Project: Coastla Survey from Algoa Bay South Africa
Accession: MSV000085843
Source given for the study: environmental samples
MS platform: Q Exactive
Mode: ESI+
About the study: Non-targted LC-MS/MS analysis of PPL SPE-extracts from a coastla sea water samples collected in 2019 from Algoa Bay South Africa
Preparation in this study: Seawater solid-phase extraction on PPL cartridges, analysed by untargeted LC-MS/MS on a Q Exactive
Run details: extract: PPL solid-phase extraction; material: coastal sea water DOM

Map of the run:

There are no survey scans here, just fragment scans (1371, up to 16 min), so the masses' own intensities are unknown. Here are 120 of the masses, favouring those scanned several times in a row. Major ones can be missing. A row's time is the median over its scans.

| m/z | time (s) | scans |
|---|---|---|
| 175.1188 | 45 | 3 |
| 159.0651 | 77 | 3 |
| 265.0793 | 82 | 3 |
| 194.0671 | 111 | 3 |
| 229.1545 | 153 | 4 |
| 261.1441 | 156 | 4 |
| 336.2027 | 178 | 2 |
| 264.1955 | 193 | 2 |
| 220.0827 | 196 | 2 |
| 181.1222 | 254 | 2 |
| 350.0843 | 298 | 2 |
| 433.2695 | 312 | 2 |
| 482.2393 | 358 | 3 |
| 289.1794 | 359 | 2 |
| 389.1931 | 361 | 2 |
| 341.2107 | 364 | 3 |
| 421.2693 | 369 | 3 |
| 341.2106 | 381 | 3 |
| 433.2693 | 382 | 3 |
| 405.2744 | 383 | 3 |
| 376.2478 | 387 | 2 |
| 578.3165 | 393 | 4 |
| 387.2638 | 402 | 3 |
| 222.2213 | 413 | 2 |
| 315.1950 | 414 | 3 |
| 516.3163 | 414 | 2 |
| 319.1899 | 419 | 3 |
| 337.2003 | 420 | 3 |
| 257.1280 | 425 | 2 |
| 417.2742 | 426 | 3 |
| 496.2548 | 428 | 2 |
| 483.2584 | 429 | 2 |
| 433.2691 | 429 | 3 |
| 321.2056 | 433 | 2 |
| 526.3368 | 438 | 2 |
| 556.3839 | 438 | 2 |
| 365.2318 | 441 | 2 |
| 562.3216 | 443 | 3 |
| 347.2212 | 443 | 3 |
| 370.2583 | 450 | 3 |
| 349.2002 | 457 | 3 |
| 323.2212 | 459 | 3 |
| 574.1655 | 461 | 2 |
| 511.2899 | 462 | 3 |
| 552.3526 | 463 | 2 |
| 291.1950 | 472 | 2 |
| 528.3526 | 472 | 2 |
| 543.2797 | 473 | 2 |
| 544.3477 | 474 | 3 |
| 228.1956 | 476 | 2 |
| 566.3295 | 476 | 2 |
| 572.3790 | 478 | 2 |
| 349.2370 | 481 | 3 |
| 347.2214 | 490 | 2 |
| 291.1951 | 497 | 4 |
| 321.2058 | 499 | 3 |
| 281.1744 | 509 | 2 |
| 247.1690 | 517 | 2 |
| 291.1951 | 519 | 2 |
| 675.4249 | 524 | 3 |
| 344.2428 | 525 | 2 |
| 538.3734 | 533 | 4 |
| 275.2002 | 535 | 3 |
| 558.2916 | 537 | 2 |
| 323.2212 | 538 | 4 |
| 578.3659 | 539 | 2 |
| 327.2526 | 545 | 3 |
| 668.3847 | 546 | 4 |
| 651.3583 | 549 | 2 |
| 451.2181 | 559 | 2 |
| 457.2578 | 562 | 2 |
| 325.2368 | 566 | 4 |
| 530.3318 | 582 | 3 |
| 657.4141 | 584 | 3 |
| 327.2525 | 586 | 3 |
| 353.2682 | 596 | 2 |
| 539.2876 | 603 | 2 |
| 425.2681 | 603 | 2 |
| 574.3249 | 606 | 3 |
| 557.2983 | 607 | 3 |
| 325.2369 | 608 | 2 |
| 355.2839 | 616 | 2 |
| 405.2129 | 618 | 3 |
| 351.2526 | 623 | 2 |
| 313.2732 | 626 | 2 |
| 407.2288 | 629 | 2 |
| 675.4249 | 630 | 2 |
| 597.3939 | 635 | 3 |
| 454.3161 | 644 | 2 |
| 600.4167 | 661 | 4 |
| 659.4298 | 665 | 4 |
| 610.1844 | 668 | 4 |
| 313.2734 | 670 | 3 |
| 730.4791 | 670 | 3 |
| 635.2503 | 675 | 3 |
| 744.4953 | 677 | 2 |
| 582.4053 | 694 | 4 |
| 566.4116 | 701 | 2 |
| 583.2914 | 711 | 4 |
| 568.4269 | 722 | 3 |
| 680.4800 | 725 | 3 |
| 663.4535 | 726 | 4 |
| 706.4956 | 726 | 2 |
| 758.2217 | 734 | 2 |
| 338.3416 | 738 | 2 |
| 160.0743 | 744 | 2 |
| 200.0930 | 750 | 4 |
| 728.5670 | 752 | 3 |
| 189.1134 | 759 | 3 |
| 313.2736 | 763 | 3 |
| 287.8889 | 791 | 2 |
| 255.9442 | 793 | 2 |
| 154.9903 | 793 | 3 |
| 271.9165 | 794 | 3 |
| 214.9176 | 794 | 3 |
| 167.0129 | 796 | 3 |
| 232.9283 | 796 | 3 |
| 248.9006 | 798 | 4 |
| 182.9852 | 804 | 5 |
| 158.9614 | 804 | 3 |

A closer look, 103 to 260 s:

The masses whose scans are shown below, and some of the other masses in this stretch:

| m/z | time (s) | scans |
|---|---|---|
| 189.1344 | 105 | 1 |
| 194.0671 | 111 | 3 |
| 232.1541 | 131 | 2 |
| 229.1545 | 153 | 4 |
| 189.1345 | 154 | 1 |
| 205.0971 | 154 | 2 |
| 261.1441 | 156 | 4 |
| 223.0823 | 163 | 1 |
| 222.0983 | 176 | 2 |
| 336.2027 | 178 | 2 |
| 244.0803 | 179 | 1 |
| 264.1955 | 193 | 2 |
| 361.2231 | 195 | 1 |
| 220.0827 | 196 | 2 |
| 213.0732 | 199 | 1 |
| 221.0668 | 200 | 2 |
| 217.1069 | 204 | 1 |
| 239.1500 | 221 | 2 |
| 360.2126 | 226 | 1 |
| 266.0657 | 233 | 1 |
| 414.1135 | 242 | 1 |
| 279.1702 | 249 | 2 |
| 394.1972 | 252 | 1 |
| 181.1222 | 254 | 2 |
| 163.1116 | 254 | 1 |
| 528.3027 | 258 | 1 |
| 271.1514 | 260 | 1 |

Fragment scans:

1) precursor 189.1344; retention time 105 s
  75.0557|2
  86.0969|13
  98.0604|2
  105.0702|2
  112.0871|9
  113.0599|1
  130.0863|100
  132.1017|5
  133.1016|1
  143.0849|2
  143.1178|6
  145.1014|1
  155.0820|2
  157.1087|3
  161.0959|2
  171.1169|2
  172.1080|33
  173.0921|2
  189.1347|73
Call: Likely formula C7H16N4O2 ([M+H]+, ion C7H17N4O2+). Estimated probability 0.95.
Candidates for C7H16N4O2 [M+H]+, with the chance of each: Arginine methyl ester, COC(=O)C(N)CCCN=C(N)N (29%) | not listed (71%)
Assigned peaks: m/z 86.0969 C5H12N+ | m/z 112.0871 C5H10N3+ | m/z 130.0863 C6H12NO2+ | m/z 132.1017 C6H14NO2+ | m/z 172.1080 C7H14N3O2+ | m/z 189.1347 C7H17N4O2+ precursor

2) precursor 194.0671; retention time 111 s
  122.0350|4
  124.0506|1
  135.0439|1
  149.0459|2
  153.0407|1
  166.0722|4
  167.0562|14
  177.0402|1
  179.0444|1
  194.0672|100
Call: Likely formula C7H7N5O2 ([M+H]+, ion C7H8N5O2+). Estimated probability 1.00. Class: Pteridines and derivatives.
Candidates for C7H7N5O2 [M+H]+, with the chance of each: 6-(hydroxymethyl)-2-imino-1H-pteridin-4-ol, N=c1nc(O)c2nc(CO)cnc2[nH]1 (43%) | 2-amino-3-methyl-5H-pteridine-4,6-dione, Cn1c(N)nc2ncc(=O)[nH]c2c1=O (8%) | 2-amino-7-methyl-3,5-dihydropteridine-4,6-dione, Cc1nc2[nH]c(=N)nc(O)c2[nH]c1=O (5%) | 2-amino-3-methyl-8H-pteridine-4,7-dione, Cn1c(N)nc2[nH]c(=O)cnc2c1=O (3%) | not listed (41%)
Assigned peaks: m/z 122.0350 C5H4N3O+ | m/z 124.0506 C5H6N3O+ | m/z 149.0459 C6H5N4O+ | m/z 166.0722 C6H8N5O+ | m/z 167.0562 C6H7N4O2+ | m/z 177.0402 C7H5N4O2+ | m/z 194.0672 C7H8N5O2+ precursor

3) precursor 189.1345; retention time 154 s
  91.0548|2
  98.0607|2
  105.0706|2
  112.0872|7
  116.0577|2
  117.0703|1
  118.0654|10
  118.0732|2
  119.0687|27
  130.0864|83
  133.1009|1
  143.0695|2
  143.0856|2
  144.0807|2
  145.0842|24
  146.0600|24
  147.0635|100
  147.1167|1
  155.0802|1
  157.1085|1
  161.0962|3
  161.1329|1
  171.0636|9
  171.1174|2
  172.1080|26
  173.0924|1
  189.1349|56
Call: Tentative composition C7H17N4O2+. Estimated probability 0.69.
Assigned peaks: m/z 112.0872 C5H10N3+ | m/z 130.0864 C6H12NO2+ | m/z 172.1080 C7H14N3O2+ | m/z 189.1349 C7H17N4O2+ precursor

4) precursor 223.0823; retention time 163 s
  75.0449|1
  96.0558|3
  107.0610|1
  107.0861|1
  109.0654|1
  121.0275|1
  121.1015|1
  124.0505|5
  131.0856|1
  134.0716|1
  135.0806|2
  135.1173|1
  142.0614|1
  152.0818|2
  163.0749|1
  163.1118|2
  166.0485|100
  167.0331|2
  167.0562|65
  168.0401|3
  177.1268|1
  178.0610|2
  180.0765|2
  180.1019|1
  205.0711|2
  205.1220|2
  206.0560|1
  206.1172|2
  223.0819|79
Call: Likely formula C9H10N4O3 ([M+H]+, ion C9H11N4O3+). Estimated probability 0.99. Class: Pteridines and derivatives.
Candidates for C9H10N4O3 [M+H]+, with the chance of each: CCC(=O)C1=NC2C(O)=NC(O)=NC2=NC1 (in silico) (14%) | not listed (86%)
Assigned peaks: m/z 124.0505 C5H6N3O+ | m/z 166.0485 C6H6N4O2+• | m/z 167.0562 C6H7N4O2+ | m/z 223.0819 C9H11N4O3+ precursor

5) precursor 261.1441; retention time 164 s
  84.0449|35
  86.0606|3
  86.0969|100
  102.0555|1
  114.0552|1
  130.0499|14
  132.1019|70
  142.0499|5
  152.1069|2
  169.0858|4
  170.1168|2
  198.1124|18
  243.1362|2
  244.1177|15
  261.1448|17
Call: Level 2: gamma-Glutamylleucine | C11H20N2O5 | [M+H]+ | NC(CCC(=O)NC(CC(C)C)C(=O)O)C(=O)O Stereochemistry is not determined.
Assigned peaks: m/z 84.0449 C4H6NO+ | m/z 86.0606 C4H8NO+ | m/z 86.0969 C5H12N+ | m/z 102.0555 C4H8NO2+ | m/z 130.0499 C5H8NO3+ | m/z 132.1019 C6H14NO2+ | m/z 142.0499 C6H8NO3+ | m/z 152.1069 C9H14NO+ | m/z 169.0858 C9H13O3+ | m/z 170.1168 C9H16NO2+ | m/z 198.1124 C10H16NO3+ | m/z 244.1177 C11H18NO5+ | m/z 261.1448 C11H21N2O5+ precursor

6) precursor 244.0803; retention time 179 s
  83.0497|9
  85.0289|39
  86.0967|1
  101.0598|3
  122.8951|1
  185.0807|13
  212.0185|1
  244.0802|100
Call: Likely formula C9H11N5O2 ([M+Na]+, ion C9H11N5NaO2+). This ion alone may not settle the call. Estimated probability 0.92.
Assigned peaks: m/z 83.0497 C5H7O+ | m/z 85.0289 C4H5O2+ | m/z 101.0598 C5H9O2+ | m/z 185.0807 C8H10N4Na+ | m/z 244.0802 C9H11N5NaO2+ precursor

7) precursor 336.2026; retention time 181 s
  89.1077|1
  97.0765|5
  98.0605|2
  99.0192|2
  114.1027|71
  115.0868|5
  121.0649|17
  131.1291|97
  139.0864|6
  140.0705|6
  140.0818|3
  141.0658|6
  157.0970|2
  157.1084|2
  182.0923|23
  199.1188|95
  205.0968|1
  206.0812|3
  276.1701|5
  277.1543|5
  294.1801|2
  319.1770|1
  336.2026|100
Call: Likely formula C16H25N5O3 ([M+H]+, ion C16H26N5O3+). Estimated probability 0.97.
Candidates for C16H25N5O3 [M+H]+, with the chance of each: N=C(N)NCCCCNC(=O)CC(=O)NCCc1ccc(O)cc1 (in silico) (18%) | not listed (82%)
Assigned peaks: m/z 97.0765 C5H9N2+ | m/z 114.1027 C5H12N3+ | m/z 115.0868 C5H11N2O+ | m/z 121.0649 C8H9O+ | m/z 131.1291 C5H15N4+ | m/z 139.0864 C7H11N2O+ | m/z 140.0705 C7H10NO2+ | m/z 141.0658 C6H9N2O2+ | m/z 182.0923 C8H12N3O2+ | m/z 199.1188 C8H15N4O2+ | m/z 276.1701 C15H22N3O2+ | m/z 277.1543 C15H21N2O3+ | m/z 336.2026 C16H26N5O3+ precursor

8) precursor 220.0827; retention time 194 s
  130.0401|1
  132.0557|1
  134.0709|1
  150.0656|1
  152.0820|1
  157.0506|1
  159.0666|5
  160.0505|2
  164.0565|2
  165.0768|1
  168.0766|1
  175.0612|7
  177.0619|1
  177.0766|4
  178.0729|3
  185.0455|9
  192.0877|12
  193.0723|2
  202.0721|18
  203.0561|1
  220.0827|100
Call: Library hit: CCC(=O)c1cnc2[nH]c(N)nc(=O)c2n1; C9H9N5O2; [M+H]+.
Assigned peaks: m/z 130.0401 C7H4N3+ | m/z 132.0557 C7H6N3+ | m/z 134.0709 C7H8N3+ | m/z 150.0656 C7H8N3O+ | m/z 152.0820 C7H10N3O+ | m/z 157.0506 C8H5N4+ | m/z 159.0666 C8H7N4+ | m/z 160.0505 C8H6N3O+ | m/z 164.0565 C6H6N5O+ (piece *c1cnc2[nH]c(N)nc(=O)c2n1) | m/z 165.0768 C7H9N4O+ | m/z 175.0612 C8H7N4O+ | m/z 177.0766 C8H9N4O+ | m/z 178.0729 C7H8N5O+ | m/z 185.0455 C9H5N4O+ | m/z 192.0877 C8H10N5O+ | m/z 193.0723 C8H9N4O2+ | m/z 202.0721 C9H8N5O+ | m/z 203.0561 C9H7N4O2+ | m/z 220.0827 C9H10N5O2+ precursor

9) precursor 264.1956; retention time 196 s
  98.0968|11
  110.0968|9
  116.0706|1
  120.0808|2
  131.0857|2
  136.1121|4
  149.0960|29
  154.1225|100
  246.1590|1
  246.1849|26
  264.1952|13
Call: Ion formula C16H26NO2+; adduct and structure open. Estimated probability 0.99.
Assigned peaks: m/z 98.0968 C6H12N+ | m/z 110.0968 C7H12N+ | m/z 149.0960 C10H13O+ | m/z 154.1225 C9H16NO+ | m/z 246.1849 C16H24NO+ | m/z 264.1952 C16H26NO2+ precursor

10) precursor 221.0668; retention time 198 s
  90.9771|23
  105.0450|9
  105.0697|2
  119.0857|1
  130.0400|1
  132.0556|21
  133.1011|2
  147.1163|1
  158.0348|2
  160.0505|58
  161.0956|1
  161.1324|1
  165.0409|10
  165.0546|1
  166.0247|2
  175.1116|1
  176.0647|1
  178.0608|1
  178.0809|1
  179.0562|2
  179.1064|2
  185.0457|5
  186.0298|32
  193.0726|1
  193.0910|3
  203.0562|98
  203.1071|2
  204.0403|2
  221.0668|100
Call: C9H8N4O3, seen as [M+H]+. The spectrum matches 6-propionylpteridine-2,4(1H,3H)-dione, CCC(=O)c1cnc2[nH]c(=O)[nH]c(=O)c2n1 (MSI level 2).
Assigned peaks: m/z 105.0450 C6H5N2+ | m/z 130.0400 C7H4N3+ | m/z 132.0556 C7H6N3+ | m/z 160.0505 C8H6N3O+ | m/z 165.0409 C6H5N4O2+ (piece *c1cnc2[nH]c(=O)[nH]c(=O)c2n1) | m/z 166.0247 C6H4N3O3+ | m/z 179.0562 C7H7N4O2+ | m/z 185.0457 C9H5N4O+ | m/z 193.0726 C8H9N4O2+ | m/z 203.0562 C9H7N4O2+ | m/z 204.0403 C9H6N3O3+ | m/z 221.0668 C9H9N4O3+ precursor

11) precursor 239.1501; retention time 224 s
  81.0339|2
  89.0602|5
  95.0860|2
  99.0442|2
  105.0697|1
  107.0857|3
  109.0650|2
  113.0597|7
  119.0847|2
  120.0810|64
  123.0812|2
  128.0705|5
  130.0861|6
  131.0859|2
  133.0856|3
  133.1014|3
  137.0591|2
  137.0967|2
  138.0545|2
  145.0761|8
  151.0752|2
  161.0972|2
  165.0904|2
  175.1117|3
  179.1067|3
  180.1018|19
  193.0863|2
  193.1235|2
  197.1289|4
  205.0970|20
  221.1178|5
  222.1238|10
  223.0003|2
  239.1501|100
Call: Tentative composition C11H19N4O2+. Estimated probability 0.59.
Assigned peaks: m/z 107.0857 C8H11+ | m/z 113.0597 C6H9O2+ | m/z 120.0810 C8H10N+ | m/z 128.0705 C6H10NO2+ | m/z 130.0861 C6H12NO2+ | m/z 145.0761 C9H9N2+ | m/z 180.1018 C10H14NO2+ | m/z 197.1289 C10H17N2O2+ | m/z 222.1238 C11H16N3O2+ | m/z 239.1501 C11H19N4O2+ precursor

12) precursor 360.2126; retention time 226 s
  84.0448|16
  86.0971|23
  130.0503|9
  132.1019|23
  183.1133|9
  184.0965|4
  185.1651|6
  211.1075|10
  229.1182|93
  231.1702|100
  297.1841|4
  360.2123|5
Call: Likely formula C16H29N3O6 ([M+H]+, ion C16H30N3O6+). Estimated probability 0.97. Class: Carboxylic acids and derivatives.
Assigned peaks: m/z 84.0448 C4H6NO+ | m/z 86.0971 C5H12N+ | m/z 130.0503 C5H8NO3+ | m/z 132.1019 C6H14NO2+ | m/z 183.1133 C9H15N2O2+ | m/z 185.1651 C10H21N2O+ | m/z 211.1075 C10H15N2O3+ | m/z 229.1182 C10H17N2O4+ | m/z 231.1702 C11H23N2O3+ | m/z 360.2123 C16H30N3O6+ precursor

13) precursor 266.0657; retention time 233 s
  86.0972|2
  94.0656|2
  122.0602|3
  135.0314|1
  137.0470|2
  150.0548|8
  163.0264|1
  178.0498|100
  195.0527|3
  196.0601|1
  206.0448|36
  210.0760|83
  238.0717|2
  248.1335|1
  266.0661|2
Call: Ion formula C12H12NO6+; adduct and structure open. Estimated probability 0.99.
Assigned peaks: m/z 150.0548 C8H8NO2+ | m/z 178.0498 C9H8NO3+ | m/z 206.0448 C10H8NO4+ | m/z 210.0760 C10H12NO4+ | m/z 266.0661 C12H12NO6+ precursor

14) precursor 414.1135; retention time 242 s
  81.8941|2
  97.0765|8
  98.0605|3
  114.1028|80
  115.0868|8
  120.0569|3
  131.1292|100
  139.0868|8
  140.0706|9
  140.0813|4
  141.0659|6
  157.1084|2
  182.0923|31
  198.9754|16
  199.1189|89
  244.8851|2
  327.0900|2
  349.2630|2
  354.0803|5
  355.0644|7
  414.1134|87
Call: Low-mass fragments fit 141.0659 C6H9N2O2+, 140.0706 C7H10NO2+, 139.0868 C7H11N2O+, 131.1292 C5H15N4+, 115.0868 C5H11N2O+, 114.1028 C5H12N3+, 97.0765 C5H9N2+.

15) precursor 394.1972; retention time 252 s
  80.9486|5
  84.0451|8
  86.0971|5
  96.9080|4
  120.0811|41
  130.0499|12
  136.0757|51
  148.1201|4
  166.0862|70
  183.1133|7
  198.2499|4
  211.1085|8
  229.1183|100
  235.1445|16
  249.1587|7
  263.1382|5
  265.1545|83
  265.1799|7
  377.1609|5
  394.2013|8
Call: Likely formula C19H27N3O6 ([M+H]+, ion C19H28N3O6+). Estimated probability 0.99.
Candidates for C19H27N3O6 [M+H]+, with the chance of each: CC(C)C(NC(=O)CCC(N)C(=O)O)C(=O)NC(Cc1ccccc1)C(=O)O (in silico) (12%) | not listed (88%)
Assigned peaks: m/z 84.0451 C4H6NO+ | m/z 86.0971 C5H12N+ | m/z 120.0811 C8H10N+ | m/z 130.0499 C5H8NO3+ | m/z 136.0757 C8H10NO+ | m/z 166.0862 C9H12NO2+ | m/z 183.1133 C9H15N2O2+ | m/z 211.1085 C10H15N2O3+ | m/z 229.1183 C10H17N2O4+ | m/z 235.1445 C13H19N2O2+ | m/z 265.1545 C14H21N2O3+ | m/z 265.1799 C16H25O3+ | m/z 394.2013 C19H28N3O6+ precursor

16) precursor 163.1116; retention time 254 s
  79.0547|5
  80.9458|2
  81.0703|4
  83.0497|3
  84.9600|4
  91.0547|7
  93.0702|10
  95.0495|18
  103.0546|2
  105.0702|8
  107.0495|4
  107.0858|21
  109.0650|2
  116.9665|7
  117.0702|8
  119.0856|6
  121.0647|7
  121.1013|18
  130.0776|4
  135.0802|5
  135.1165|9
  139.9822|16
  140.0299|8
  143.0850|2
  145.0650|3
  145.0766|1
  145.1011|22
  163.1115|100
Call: Ion formula C11H15O+; adduct and structure open. Estimated probability 1.00.
Assigned peaks: m/z 79.0547 C6H7+ | m/z 81.0703 C6H9+ | m/z 83.0497 C5H7O+ | m/z 91.0547 C7H7+ | m/z 93.0702 C7H9+ | m/z 95.0495 C6H7O+ | m/z 103.0546 C8H7+ | m/z 105.0702 C8H9+ | m/z 107.0495 C7H7O+ | m/z 107.0858 C8H11+ | m/z 109.0650 C7H9O+ | m/z 117.0702 C9H9+ | m/z 119.0856 C9H11+ | m/z 121.0647 C8H9O+ | m/z 130.0776 C10H10+• | m/z 135.0802 C9H11O+ | m/z 135.1165 C10H15+ | m/z 145.1011 C11H13+ | m/z 163.1115 C11H15O+ precursor

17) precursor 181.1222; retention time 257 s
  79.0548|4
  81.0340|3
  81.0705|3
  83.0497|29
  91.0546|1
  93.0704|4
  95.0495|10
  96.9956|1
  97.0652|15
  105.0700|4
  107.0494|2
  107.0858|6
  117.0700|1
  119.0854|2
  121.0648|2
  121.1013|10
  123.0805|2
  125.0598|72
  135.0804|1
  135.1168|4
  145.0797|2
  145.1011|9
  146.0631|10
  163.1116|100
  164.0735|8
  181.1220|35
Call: Ion formula C11H17O2+; adduct and structure open. Estimated probability 1.00.
Assigned peaks: m/z 83.0497 C5H7O+ | m/z 95.0495 C6H7O+ | m/z 97.0652 C6H9O+ | m/z 107.0858 C8H11+ | m/z 125.0598 C7H9O2+ | m/z 135.1168 C10H15+ | m/z 145.1011 C11H13+ | m/z 163.1116 C11H15O+ | m/z 181.1220 C11H17O2+ precursor

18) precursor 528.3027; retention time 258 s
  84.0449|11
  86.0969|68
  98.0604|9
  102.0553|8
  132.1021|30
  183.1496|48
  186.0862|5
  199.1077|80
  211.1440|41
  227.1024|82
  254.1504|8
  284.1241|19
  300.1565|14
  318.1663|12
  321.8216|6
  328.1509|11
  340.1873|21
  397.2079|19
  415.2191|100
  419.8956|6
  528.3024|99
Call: Likely formula C24H41N5O8 ([M+H]+, ion C24H42N5O8+). Estimated probability 1.00.
Assigned peaks: m/z 84.0449 C4H6NO+ | m/z 86.0969 C5H12N+ | m/z 98.0604 C5H8NO+ | m/z 102.0553 C4H8NO2+ | m/z 132.1021 C6H14NO2+ | m/z 183.1496 C10H19N2O+ | m/z 199.1077 C9H15N2O3+ | m/z 211.1440 C11H19N2O2+ | m/z 227.1024 C10H15N2O4+ | m/z 254.1504 C12H20N3O3+ | m/z 284.1241 C12H18N3O5+ | m/z 300.1565 C13H22N3O5+ | m/z 318.1663 C13H24N3O6+ | m/z 328.1509 C14H22N3O6+ | m/z 340.1873 C16H26N3O5+ | m/z 397.2079 C18H29N4O6+ | m/z 415.2191 C18H31N4O7+ | m/z 528.3024 C24H42N5O8+ precursor

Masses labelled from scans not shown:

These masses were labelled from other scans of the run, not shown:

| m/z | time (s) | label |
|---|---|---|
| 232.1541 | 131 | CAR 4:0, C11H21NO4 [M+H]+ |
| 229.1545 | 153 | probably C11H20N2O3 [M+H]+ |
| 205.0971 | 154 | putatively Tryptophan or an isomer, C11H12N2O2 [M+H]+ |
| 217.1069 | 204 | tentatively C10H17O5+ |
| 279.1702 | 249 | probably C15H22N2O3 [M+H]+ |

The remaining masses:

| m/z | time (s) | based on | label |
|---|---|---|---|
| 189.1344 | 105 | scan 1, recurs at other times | probably C7H16N4O2 [M+H]+ (perhaps background, or a peak's tail) |
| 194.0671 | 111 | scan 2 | probably C7H7N5O2 [M+H]+ |
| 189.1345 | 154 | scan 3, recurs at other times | tentatively C7H17N4O2+ (perhaps background, or a peak's tail) |
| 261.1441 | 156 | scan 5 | putatively gamma-Glutamylleucine or an isomer, C11H20N2O5 [M+H]+ |
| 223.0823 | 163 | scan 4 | probably C9H10N4O3 [M+H]+ |
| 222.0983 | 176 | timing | probably [M+H]+ of the molecule that gives 244.0803 (C9H11N5O2) |
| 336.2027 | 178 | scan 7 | probably C16H25N5O3 [M+H]+ |
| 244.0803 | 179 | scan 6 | probably C9H11N5O2 [M+Na]+ |
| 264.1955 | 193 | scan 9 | C16H26NO2+ |
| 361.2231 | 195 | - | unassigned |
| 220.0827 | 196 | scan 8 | putatively CCC(=O)c1cnc2[nH]c(N)nc(=O)c2n1, C9H9N5O2 [M+H]+ |
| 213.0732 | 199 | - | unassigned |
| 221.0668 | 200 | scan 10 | putatively 6-propionylpteridine-2,4(1H,3H)-dione, C9H8N4O3 [M+H]+ |
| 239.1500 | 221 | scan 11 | tentatively C11H19N4O2+ |
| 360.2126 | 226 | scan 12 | probably C16H29N3O6 [M+H]+ |
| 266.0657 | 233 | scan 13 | C12H12NO6+ |
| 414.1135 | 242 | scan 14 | unassigned |
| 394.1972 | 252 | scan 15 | probably C19H27N3O6 [M+H]+ |
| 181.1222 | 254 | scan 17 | C11H17O2+ |
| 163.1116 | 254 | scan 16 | C11H15O+ |
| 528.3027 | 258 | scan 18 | probably C24H41N5O8 [M+H]+ |
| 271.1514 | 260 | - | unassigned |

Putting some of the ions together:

- At 179 s, 2 masses probably come from one molecule, C9H11N5O2: 244.0803 [M+Na]+ and 222.0983 [M+H]+.